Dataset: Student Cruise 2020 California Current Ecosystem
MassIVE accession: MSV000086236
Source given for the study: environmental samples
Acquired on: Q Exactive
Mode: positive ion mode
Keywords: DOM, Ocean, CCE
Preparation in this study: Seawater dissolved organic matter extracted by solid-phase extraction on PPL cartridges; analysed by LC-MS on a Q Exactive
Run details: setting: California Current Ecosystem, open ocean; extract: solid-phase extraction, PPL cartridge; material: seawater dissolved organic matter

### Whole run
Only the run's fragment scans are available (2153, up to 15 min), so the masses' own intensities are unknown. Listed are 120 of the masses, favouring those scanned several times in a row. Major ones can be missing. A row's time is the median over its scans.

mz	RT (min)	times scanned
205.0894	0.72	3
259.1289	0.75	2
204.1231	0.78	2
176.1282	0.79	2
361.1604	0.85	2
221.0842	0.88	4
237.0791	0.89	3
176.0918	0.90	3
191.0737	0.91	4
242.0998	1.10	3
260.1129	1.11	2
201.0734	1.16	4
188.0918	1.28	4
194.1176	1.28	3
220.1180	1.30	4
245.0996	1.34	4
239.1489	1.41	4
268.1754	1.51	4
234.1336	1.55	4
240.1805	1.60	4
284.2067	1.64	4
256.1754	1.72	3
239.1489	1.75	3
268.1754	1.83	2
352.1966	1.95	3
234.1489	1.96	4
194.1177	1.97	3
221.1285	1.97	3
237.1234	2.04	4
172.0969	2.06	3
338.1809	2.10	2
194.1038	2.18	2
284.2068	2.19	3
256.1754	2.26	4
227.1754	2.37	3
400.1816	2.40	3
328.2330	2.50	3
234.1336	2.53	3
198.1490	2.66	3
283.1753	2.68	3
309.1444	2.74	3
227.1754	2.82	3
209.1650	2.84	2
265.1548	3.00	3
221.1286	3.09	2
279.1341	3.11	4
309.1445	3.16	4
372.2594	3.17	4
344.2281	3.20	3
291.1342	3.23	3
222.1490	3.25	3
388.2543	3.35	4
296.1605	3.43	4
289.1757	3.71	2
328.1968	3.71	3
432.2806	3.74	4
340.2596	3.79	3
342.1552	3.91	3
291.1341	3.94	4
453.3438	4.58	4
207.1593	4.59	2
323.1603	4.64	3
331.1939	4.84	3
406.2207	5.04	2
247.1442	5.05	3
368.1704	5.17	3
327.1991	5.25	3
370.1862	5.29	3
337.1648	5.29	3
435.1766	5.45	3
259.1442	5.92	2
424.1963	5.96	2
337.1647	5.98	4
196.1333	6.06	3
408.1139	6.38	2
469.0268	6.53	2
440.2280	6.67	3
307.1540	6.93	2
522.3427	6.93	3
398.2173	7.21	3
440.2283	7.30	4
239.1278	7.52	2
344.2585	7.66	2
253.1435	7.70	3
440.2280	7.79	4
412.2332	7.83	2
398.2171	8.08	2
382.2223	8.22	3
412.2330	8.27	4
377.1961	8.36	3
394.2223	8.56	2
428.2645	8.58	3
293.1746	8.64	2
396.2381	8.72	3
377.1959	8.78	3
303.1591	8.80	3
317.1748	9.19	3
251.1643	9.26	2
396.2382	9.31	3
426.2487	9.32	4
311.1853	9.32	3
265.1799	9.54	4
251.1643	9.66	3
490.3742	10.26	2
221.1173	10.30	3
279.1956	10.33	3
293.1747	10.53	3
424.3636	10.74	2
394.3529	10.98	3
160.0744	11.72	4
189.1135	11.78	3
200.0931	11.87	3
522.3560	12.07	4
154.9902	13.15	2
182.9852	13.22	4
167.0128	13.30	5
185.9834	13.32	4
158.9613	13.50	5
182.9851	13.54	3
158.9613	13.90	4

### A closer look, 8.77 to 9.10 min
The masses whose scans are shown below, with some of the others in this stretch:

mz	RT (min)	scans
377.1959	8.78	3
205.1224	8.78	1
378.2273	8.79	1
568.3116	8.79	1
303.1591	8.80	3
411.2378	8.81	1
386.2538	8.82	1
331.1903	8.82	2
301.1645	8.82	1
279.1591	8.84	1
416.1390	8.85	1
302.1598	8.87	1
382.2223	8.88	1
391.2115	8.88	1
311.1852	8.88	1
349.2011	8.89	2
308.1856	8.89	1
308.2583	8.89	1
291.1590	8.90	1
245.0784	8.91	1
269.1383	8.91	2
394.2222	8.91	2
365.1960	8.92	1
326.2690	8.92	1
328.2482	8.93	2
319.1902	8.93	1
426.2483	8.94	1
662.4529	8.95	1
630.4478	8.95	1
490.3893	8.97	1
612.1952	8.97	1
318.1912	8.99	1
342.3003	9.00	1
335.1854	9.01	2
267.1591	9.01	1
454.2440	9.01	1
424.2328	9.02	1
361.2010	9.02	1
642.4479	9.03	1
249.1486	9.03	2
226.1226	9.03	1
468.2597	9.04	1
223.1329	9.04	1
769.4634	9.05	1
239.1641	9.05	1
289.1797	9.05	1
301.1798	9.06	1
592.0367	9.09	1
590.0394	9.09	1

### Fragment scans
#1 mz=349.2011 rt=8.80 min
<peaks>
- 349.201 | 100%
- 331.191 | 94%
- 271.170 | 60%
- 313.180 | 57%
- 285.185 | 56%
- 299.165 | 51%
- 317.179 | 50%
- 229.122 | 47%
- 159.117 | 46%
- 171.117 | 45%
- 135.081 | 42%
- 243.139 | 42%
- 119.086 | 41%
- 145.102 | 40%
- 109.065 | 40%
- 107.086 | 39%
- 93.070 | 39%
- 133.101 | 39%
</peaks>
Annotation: Ion C20H29O5+, likely [M+H]+ of C20H28O5; structure open.
Assigned peaks: 349.201 precursor; 331.191 C20H27O4+ loss of H2O; 313.180 C20H25O3+ loss of 2 H2O; 299.165 C19H23O3+; 285.185 C19H25O2+ loss of CH2O2 + H2O; 271.170 C18H23O2+ loss of C2H6O3; 243.139 C16H19O2+; 229.122 C15H17O2+; 171.117 C13H15+; 159.117 C12H15+; 135.081 C9H11O+; 119.086 C9H11+; 109.065 C7H9O+; 107.086 C8H11+; 93.070 C7H9+

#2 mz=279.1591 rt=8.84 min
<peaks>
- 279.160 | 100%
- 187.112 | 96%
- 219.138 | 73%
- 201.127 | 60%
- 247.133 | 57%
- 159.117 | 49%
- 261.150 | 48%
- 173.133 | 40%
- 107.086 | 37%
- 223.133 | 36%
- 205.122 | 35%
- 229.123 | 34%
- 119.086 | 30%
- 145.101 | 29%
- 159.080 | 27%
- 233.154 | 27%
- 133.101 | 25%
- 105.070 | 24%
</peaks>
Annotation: Ion formula C16H23O4+; adduct and structure open.
Assigned peaks: 279.160 precursor; 261.150 C16H21O3+ loss of H2O; 247.133 C15H19O3+ loss of CH4O; 233.154 C15H21O2+ loss of CH2O2; 229.123 C15H17O2+; 223.133 C13H19O3+ loss of C3H4O; 219.138 C14H19O2+ loss of C2H4O2; 205.122 C13H17O2+ loss of C3H6O2; 201.127 C14H17O+ loss of C2H6O3; 187.112 C13H15O+ loss of C3H8O3; 173.133 C13H17+; 159.117 C12H15+; 159.080 C11H11O+; 119.086 C9H11+; 107.086 C8H11+; 105.070 C8H9+

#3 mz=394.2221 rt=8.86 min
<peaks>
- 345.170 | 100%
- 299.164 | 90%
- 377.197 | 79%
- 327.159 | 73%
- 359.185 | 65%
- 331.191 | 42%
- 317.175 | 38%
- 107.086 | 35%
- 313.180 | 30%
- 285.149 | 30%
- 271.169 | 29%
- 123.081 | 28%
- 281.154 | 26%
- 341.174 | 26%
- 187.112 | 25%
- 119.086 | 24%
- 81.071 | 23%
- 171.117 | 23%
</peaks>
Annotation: Ion C21H32NO6+, likely [M+NH4]+ of C21H28O6; structure open.
Assigned peaks: 377.197 C21H29O6+ loss of NH3; 331.191 C20H27O4+ loss of CH5NO2; 317.175 C19H25O4+ loss of C2H7NO2; 313.180 C20H25O3+; 299.164 C19H23O3+; 285.149 C18H21O3+; 281.154 C19H21O2+; 271.169 C18H23O2+; 187.112 C13H15O+; 171.117 C13H15+; 123.081 C8H11O+; 119.086 C9H11+; 107.086 C8H11+; 81.071 C6H9+

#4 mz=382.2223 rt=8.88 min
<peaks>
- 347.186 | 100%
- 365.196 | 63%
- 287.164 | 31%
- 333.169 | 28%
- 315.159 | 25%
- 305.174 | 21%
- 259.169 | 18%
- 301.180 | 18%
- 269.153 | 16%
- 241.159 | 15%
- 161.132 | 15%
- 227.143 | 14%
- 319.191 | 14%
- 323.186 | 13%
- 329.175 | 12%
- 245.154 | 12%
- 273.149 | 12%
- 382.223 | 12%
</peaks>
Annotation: Ion C20H32NO6+, likely [M+NH4]+ of C20H28O6; structure open.
Assigned peaks: 382.223 precursor; 365.196 C20H29O6+ loss of NH3; 347.186 C20H27O5+ loss of H2O + NH3; 329.175 C20H25O4+ loss of 2 H2O + NH3; 323.186 C18H27O5+ loss of C2H5NO; 319.191 C19H27O4+ loss of CH5NO2; 315.159 C19H23O4+; 301.180 C19H25O3+; 273.149 C17H21O3+; 259.169 C17H23O2+; 245.154 C16H21O2+; 241.159 C17H21O+; 161.132 C12H17+

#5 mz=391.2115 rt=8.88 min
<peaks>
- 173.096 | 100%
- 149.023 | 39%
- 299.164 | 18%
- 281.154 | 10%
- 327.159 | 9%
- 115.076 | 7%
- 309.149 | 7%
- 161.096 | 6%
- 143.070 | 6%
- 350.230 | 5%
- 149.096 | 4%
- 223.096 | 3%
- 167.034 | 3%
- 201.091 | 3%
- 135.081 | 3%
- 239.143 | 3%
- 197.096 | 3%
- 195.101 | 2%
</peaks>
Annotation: Ion C22H31O6+, likely [M+H]+ of C22H30O6; structure open.
Assigned peaks: 327.159 C20H23O4+; 173.096 C12H13O+; 161.096 C11H13O+; 149.096 C10H13O+; 149.023 C8H5O3+; 143.070 C7H11O3+; 115.076 C6H11O2+

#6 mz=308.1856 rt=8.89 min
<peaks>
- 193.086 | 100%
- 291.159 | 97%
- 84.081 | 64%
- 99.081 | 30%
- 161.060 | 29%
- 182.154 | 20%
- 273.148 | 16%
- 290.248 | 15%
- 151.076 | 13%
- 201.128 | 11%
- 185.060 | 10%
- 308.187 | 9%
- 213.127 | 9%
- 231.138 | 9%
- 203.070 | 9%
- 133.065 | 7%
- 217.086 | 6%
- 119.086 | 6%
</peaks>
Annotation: Ion formula C17H26NO4+; adduct and structure open.
Assigned peaks: 308.187 precursor; 291.159 C17H23O4+ loss of NH3; 231.138 C15H19O2+ loss of C2H7NO2; 213.127 C15H17O+; 201.128 C14H17O+; 193.086 C11H13O3+; 182.154 C11H20NO+; 161.060 C10H9O2+; 151.076 C9H11O2+; 133.065 C9H9O+; 119.086 C9H11+; 99.081 C6H11O+

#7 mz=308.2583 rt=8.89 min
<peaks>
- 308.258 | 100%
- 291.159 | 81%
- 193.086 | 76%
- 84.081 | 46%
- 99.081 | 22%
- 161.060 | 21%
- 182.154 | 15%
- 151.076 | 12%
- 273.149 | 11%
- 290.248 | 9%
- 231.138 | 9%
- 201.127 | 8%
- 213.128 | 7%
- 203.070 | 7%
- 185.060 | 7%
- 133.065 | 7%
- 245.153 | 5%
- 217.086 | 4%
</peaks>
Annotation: Best ion formula, uncertain: C19H34NO2+.

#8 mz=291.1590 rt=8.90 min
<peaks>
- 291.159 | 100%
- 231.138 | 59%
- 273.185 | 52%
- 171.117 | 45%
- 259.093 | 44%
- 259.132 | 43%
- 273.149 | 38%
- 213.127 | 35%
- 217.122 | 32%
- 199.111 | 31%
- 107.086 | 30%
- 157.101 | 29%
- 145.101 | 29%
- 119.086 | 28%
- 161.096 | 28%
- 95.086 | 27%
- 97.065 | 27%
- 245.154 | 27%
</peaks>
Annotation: Ion formula C17H23O4+; adduct and structure open.
Assigned peaks: 291.159 precursor; 273.149 C17H21O3+ loss of H2O; 245.154 C16H21O2+ loss of CH2O2; 231.138 C15H19O2+ loss of C2H4O2; 217.122 C14H17O2+ loss of C3H6O2; 213.127 C15H17O+ loss of C2H6O3; 199.111 C14H15O+ loss of C3H8O3; 171.117 C13H15+; 161.096 C11H13O+; 157.101 C12H13+; 119.086 C9H11+; 107.086 C8H11+; 97.065 C6H9O+; 95.086 C7H11+

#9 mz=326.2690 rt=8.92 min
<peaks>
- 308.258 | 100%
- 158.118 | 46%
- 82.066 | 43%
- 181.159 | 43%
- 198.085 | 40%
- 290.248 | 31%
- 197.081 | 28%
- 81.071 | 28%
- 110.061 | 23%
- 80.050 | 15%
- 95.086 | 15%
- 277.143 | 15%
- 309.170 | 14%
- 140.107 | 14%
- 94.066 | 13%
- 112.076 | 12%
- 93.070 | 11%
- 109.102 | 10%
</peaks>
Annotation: Ion formula C19H36NO3+; adduct and structure open.
Assigned peaks: 290.248 C19H32NO+ loss of 2 H2O; 181.159 C12H21O+; 158.118 C8H16NO2+; 140.107 C8H14NO+; 112.076 C6H10NO+; 110.061 C6H8NO+; 109.102 C8H13+; 95.086 C7H11+; 94.066 C6H8N+; 93.070 C7H9+; 82.066 C5H8N+; 81.071 C6H9+; 80.050 C5H6N+

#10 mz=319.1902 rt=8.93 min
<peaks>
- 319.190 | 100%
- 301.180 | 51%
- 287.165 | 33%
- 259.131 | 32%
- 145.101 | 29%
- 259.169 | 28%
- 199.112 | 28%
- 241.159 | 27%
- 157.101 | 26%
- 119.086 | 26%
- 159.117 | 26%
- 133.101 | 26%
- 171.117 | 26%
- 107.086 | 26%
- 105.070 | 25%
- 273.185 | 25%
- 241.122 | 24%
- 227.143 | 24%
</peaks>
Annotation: Ion formula C19H27O4+; adduct and structure open.
Assigned peaks: 319.190 precursor; 301.180 C19H25O3+ loss of H2O; 287.165 C18H23O3+ loss of CH4O; 273.185 C18H25O2+ loss of CH2O2; 259.169 C17H23O2+ loss of C2H4O2; 241.159 C17H21O+ loss of C2H6O3; 227.143 C16H19O+ loss of C3H8O3; 199.112 C14H15O+; 171.117 C13H15+; 159.117 C12H15+; 157.101 C12H13+; 119.086 C9H11+; 107.086 C8H11+; 105.070 C8H9+

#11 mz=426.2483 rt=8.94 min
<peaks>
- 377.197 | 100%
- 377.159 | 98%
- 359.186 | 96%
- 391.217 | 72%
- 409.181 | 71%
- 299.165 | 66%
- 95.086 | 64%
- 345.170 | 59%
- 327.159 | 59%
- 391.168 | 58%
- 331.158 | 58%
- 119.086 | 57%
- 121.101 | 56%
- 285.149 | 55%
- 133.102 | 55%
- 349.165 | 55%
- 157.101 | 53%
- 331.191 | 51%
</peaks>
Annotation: Ion C22H36NO7+, likely [M+NH4]+ of C22H32O7; structure open.
Assigned peaks: 377.197 C21H29O6+; 359.186 C21H27O5+; 345.170 C20H25O5+; 331.191 C20H27O4+; 299.165 C19H23O3+; 157.101 C12H13+; 119.086 C9H11+; 95.086 C7H11+

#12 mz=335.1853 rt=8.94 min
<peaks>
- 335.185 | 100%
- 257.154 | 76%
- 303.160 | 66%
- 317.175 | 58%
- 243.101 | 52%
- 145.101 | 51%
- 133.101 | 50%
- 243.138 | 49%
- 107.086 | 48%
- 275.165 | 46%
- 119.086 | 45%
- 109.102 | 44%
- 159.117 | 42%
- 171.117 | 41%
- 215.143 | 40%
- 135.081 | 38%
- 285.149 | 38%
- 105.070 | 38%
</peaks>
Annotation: Ion formula C19H27O5+; adduct and structure open.
Assigned peaks: 335.185 precursor; 317.175 C19H25O4+ loss of H2O; 303.160 C18H23O4+ loss of CH4O; 285.149 C18H21O3+; 275.165 C17H23O3+ loss of C2H4O2; 257.154 C17H21O2+ loss of C2H6O3; 243.138 C16H19O2+ loss of C3H8O3; 215.143 C15H19O+; 171.117 C13H15+; 159.117 C12H15+; 135.081 C9H11O+; 119.086 C9H11+; 109.102 C8H13+; 107.086 C8H11+; 105.070 C8H9+

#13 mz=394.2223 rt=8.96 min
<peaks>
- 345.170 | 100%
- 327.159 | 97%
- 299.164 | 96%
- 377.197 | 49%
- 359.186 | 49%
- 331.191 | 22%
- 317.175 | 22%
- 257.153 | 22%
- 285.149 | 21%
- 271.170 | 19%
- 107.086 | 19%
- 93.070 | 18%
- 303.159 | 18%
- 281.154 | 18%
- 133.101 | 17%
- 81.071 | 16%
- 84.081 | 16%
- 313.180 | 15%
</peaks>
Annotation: Ion C21H32NO6+, likely [M+NH4]+ of C21H28O6; structure open.
Assigned peaks: 377.197 C21H29O6+ loss of NH3; 359.186 C21H27O5+ loss of H2O + NH3; 345.170 C20H25O5+; 331.191 C20H27O4+ loss of CH5NO2; 317.175 C19H25O4+ loss of C2H7NO2; 313.180 C20H25O3+; 303.159 C18H23O4+ loss of C3H9NO2; 299.164 C19H23O3+; 285.149 C18H21O3+; 281.154 C19H21O2+; 271.170 C18H23O2+; 107.086 C8H11+; 93.070 C7H9+; 81.071 C6H9+

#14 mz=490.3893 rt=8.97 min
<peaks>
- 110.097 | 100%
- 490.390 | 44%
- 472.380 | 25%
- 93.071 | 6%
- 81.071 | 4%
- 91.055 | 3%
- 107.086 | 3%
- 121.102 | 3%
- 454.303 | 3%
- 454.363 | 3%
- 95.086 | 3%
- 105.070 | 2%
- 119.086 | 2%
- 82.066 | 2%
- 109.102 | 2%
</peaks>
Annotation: Ion formula C30H52NO4+; adduct and structure open.
Assigned peaks: 490.390 precursor; 472.380 C30H50NO3+ loss of H2O; 110.097 C7H12N+; 93.071 C7H9+

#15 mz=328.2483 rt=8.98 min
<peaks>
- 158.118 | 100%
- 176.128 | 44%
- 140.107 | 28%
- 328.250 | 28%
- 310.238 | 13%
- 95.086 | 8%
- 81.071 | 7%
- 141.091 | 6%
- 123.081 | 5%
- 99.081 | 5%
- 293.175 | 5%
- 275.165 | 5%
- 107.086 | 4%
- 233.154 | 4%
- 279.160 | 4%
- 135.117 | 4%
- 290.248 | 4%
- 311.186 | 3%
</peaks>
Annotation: [M+H]+ of C18H33NO4; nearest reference CC(C)CC1NC(=O)CCCCCCCC(C)OC(=O)CC1O, or a close isomer.
Assigned peaks: 328.250 precursor; 310.238 C18H32NO3+ loss of H2O; 176.128 C8H18NO3+; 158.118 C8H16NO2+; 140.107 C8H14NO+; 135.117 C10H15+; 123.081 C8H11O+; 107.086 C8H11+

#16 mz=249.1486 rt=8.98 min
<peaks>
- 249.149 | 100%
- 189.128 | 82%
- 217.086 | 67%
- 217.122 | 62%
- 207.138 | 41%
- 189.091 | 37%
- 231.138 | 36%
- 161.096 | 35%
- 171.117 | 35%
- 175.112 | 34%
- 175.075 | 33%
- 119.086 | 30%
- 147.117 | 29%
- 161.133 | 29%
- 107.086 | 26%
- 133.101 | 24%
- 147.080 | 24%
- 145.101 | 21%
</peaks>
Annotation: Ion formula C15H21O3+; adduct and structure open.
Assigned peaks: 249.149 precursor; 231.138 C15H19O2+ loss of H2O; 217.122 C14H17O2+ loss of CH4O; 207.138 C13H19O2+ loss of C2H2O; 189.128 C13H17O+ loss of C2H4O2; 189.091 C12H13O2+ loss of C3H8O; 175.112 C12H15O+ loss of C3H6O2; 175.075 C11H11O2+ loss of C4H10O; 171.117 C13H15+ loss of C2H6O3; 161.133 C12H17+ loss of C3H4O3; 161.096 C11H13O+ loss of C4H8O2; 147.117 C11H15+; 147.080 C10H11O+; 119.086 C9H11+; 107.086 C8H11+

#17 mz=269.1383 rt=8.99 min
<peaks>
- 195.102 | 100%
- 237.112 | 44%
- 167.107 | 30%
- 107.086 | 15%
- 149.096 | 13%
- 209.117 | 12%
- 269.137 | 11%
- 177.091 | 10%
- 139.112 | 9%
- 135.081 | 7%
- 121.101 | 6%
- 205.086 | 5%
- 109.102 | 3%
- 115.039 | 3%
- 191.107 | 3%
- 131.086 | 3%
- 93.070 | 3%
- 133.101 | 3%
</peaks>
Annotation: Ion C14H21O5+, likely [M+H]+ of C14H20O5; structure open.
Assigned peaks: 269.137 precursor; 237.112 C13H17O4+ loss of CH4O; 209.117 C12H17O3+ loss of C2H4O2; 205.086 C12H13O3+; 195.102 C11H15O3+ loss of C3H6O2; 177.091 C11H13O2+ loss of C3H8O3; 167.107 C10H15O2+; 149.096 C10H13O+; 139.112 C9H15O+; 135.081 C9H11O+; 107.086 C8H11+

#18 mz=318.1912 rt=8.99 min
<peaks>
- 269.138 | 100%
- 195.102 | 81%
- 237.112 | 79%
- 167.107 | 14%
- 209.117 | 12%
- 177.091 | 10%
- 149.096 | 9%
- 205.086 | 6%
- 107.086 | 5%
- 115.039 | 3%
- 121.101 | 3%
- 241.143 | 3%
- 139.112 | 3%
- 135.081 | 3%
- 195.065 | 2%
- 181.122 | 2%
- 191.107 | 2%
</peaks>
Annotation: Ion C15H28NO6+, likely [M+NH4]+ of C15H24O6; structure open.
Assigned peaks: 269.138 C14H21O5+; 237.112 C13H17O4+; 209.117 C12H17O3+; 205.086 C12H13O3+; 167.107 C10H15O2+; 149.096 C10H13O+; 107.086 C8H11+

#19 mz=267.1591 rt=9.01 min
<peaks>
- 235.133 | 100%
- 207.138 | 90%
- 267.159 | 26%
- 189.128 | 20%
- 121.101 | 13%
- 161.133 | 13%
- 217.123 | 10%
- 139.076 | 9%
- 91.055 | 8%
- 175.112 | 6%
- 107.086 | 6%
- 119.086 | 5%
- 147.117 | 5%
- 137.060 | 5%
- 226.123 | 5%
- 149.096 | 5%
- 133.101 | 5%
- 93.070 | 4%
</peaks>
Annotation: Ion formula C15H23O4+; adduct and structure open.
Assigned peaks: 267.159 precursor; 235.133 C14H19O3+ loss of CH4O; 217.123 C14H17O2+; 207.138 C13H19O2+ loss of C2H4O2; 189.128 C13H17O+ loss of C2H6O3; 175.112 C12H15O+ loss of C3H8O3; 161.133 C12H17+; 149.096 C10H13O+; 147.117 C11H15+; 139.076 C8H11O2+; 137.060 C8H9O2+; 119.086 C9H11+; 107.086 C8H11+; 93.070 C7H9+; 91.055 C7H7+

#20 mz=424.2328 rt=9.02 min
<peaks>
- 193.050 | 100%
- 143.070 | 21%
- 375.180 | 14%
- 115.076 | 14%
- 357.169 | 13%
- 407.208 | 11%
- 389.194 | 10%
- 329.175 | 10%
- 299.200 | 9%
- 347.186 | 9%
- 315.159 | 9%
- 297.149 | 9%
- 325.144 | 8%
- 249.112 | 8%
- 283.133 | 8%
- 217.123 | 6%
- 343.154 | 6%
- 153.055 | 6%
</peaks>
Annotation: Ion C22H34NO7+, likely [M+NH4]+ of C22H30O7; structure open.
Assigned peaks: 407.208 C22H31O7+ loss of NH3; 347.186 C20H27O5+ loss of C2H7NO2; 329.175 C20H25O4+; 325.144 C20H21O4+; 315.159 C19H23O4+; 297.149 C19H21O3+; 217.123 C14H17O2+; 193.050 C10H9O4+; 153.055 C8H9O3+; 143.070 C7H11O3+; 115.076 C6H11O2+

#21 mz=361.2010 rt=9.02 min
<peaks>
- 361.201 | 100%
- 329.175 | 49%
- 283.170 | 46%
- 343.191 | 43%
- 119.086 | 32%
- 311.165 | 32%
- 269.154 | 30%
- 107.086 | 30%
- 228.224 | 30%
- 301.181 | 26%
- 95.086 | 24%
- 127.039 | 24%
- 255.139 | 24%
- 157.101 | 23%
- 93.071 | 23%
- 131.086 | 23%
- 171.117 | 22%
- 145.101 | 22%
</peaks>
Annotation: Ion formula C21H29O5+; adduct and structure open.
Assigned peaks: 361.201 precursor; 329.175 C20H25O4+ loss of CH4O; 311.165 C20H23O3+; 301.181 C19H25O3+ loss of C2H4O2; 283.170 C19H23O2+ loss of C2H6O3; 269.154 C18H21O2+ loss of C3H8O3; 255.139 C17H19O2+; 171.117 C13H15+; 157.101 C12H13+; 131.086 C10H11+; 127.039 C6H7O3+; 119.086 C9H11+; 107.086 C8H11+; 95.086 C7H11+; 93.071 C7H9+

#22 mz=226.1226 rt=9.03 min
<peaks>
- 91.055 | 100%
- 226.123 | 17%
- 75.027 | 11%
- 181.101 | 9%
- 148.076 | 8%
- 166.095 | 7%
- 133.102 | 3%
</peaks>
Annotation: Ion formula C15H16NO+; adduct and structure open.
Assigned peaks: 226.123 precursor; 181.101 C14H13+ loss of CH3NO; 148.076 C9H10NO+ loss of C6H6; 91.055 C7H7+

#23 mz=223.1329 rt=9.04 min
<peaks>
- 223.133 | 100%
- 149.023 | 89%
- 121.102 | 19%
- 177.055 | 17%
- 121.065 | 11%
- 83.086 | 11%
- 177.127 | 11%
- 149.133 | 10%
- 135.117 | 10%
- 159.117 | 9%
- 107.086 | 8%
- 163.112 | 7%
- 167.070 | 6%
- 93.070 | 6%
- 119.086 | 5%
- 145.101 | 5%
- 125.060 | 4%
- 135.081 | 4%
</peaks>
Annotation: Ion C13H19O3+, likely [M+H]+ of C13H18O3; structure open.

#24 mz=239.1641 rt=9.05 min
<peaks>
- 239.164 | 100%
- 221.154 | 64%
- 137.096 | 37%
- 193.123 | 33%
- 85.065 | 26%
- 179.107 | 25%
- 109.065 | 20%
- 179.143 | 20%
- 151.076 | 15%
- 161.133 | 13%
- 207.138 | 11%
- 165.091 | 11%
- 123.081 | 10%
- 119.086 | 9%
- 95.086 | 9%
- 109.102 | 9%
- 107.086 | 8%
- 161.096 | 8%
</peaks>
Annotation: Ion C14H23O3+, likely [M+H]+ of C14H22O3; structure open.
Assigned peaks: 239.164 precursor; 221.154 C14H21O2+ loss of H2O; 207.138 C13H19O2+ loss of CH4O; 193.123 C12H17O2+ loss of C2H6O; 179.143 C12H19O+ loss of C2H4O2; 179.107 C11H15O2+ loss of C3H8O; 165.091 C10H13O2+ loss of C4H10O; 161.133 C12H17+ loss of C2H6O3; 161.096 C11H13O+; 151.076 C9H11O2+ loss of C5H12O; 137.096 C9H13O+; 123.081 C8H11O+; 119.086 C9H11+; 109.102 C8H13+; 109.065 C7H9O+; 107.086 C8H11+; 95.086 C7H11+; 85.065 C5H9O+

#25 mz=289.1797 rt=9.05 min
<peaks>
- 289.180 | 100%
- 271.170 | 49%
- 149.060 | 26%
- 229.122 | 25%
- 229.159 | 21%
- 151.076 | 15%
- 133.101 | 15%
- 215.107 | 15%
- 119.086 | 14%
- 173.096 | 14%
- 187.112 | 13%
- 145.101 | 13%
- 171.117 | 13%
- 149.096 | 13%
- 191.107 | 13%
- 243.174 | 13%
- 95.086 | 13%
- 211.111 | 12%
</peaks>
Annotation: Ion formula C18H25O3+; adduct and structure open.
Assigned peaks: 289.180 precursor; 271.170 C18H23O2+ loss of H2O; 229.159 C16H21O+ loss of C2H4O2; 215.107 C14H15O2+ loss of C4H10O; 191.107 C12H15O2+ loss of C6H10O; 187.112 C13H15O+; 173.096 C12H13O+; 171.117 C13H15+; 151.076 C9H11O2+; 149.096 C10H13O+; 149.060 C9H9O2+; 119.086 C9H11+; 95.086 C7H11+

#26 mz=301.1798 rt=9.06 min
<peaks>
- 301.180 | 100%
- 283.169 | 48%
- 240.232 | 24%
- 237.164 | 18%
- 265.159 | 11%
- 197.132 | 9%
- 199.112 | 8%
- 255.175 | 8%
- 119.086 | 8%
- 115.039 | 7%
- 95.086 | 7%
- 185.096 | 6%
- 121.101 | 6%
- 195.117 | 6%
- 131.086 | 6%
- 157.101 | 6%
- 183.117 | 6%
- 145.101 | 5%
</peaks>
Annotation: Ion formula C19H25O3+; adduct and structure open.
Assigned peaks: 301.180 precursor; 283.169 C19H23O2+ loss of H2O; 265.159 C19H21O+ loss of 2 H2O; 255.175 C18H23O+ loss of CH2O2; 237.164 C18H21+ loss of CH2O2 + H2O; 199.112 C14H15O+; 197.132 C15H17+; 195.117 C15H15+; 185.096 C13H13O+; 183.117 C14H15+; 157.101 C12H13+; 131.086 C10H11+; 119.086 C9H11+; 115.039 C5H7O3+; 95.086 C7H11+

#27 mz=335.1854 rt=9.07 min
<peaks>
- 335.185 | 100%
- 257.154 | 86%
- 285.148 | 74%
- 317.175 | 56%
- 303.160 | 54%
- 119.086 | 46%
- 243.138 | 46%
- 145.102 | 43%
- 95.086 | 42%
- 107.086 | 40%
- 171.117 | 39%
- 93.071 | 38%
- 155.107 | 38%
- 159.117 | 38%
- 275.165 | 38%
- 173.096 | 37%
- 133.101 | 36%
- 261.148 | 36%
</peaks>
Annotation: Ion formula C19H27O5+; adduct and structure open.
Assigned peaks: 335.185 precursor; 317.175 C19H25O4+ loss of H2O; 303.160 C18H23O4+ loss of CH4O; 275.165 C17H23O3+ loss of C2H4O2; 261.148 C16H21O3+ loss of C3H6O2; 257.154 C17H21O2+ loss of C2H6O3; 243.138 C16H19O2+ loss of C3H8O3; 173.096 C12H13O+; 171.117 C13H15+; 159.117 C12H15+; 155.107 C9H15O2+; 119.086 C9H11+; 107.086 C8H11+; 95.086 C7H11+; 93.071 C7H9+

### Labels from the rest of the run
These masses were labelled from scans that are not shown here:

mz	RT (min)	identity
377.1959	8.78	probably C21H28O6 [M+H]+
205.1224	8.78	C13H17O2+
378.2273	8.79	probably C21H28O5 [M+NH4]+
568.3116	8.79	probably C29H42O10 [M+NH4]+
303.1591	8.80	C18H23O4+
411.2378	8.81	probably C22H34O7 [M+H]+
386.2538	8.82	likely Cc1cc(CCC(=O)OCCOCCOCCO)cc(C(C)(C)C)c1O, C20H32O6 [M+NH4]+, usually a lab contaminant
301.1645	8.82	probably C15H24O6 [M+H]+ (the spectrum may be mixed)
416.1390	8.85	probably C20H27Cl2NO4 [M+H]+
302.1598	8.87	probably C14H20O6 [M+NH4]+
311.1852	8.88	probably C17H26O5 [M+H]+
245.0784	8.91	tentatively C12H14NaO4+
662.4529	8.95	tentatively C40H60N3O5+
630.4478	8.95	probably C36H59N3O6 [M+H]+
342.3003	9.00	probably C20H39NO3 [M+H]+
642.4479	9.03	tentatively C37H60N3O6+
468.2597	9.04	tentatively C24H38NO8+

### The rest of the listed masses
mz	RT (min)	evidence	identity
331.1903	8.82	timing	probably [M+H-H2O]+ of the molecule that gives 349.2011 (C20H28O5)
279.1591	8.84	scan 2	C16H23O4+
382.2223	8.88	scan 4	probably C20H28O6 [M+NH4]+
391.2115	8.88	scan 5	probably C22H30O6 [M+H]+
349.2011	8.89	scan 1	probably C20H28O5 [M+H]+
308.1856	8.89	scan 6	C17H26NO4+
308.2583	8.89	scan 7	tentatively C19H34NO2+
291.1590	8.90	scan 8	C17H23O4+
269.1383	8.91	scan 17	probably C14H20O5 [M+H]+
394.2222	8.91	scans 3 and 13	probably C21H28O6 [M+NH4]+
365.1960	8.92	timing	probably [M+H]+ of the molecule that gives 382.2223 (C20H28O6)
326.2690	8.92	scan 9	C19H36NO3+
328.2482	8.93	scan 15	tentatively CC(C)CC1NC(=O)CCCCCCCC(C)OC(=O)CC1O or an isomer, C18H33NO4 [M+H]+
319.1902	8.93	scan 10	C19H27O4+
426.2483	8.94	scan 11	probably C22H32O7 [M+NH4]+
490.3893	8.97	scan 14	C30H52NO4+
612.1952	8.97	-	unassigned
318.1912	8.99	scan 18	probably C15H24O6 [M+NH4]+
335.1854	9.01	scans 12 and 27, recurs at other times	C19H27O5+ (perhaps background, or a peak's tail)
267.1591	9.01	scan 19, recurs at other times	C15H23O4+ (perhaps background, or a peak's tail)
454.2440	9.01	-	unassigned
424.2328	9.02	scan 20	probably C22H30O7 [M+NH4]+
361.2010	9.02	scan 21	C21H29O5+
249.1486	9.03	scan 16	C15H21O3+
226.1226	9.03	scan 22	C15H16NO+
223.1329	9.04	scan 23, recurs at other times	probably C13H18O3 [M+H]+ (perhaps background, or a peak's tail)
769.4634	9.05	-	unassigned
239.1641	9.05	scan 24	probably C14H22O3 [M+H]+
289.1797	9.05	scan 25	C18H25O3+
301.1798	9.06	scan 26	C19H25O3+
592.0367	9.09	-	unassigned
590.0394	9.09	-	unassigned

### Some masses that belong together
- At 8.88 min, 2 masses probably come from one molecule, C20H28O6: 382.2223 [M+NH4]+ and 365.1960 [M+H]+.
- At 8.89 min, 2 masses probably come from one molecule, C20H28O5: 349.2011 [M+H]+ and 331.1903 [M+H-H2O]+.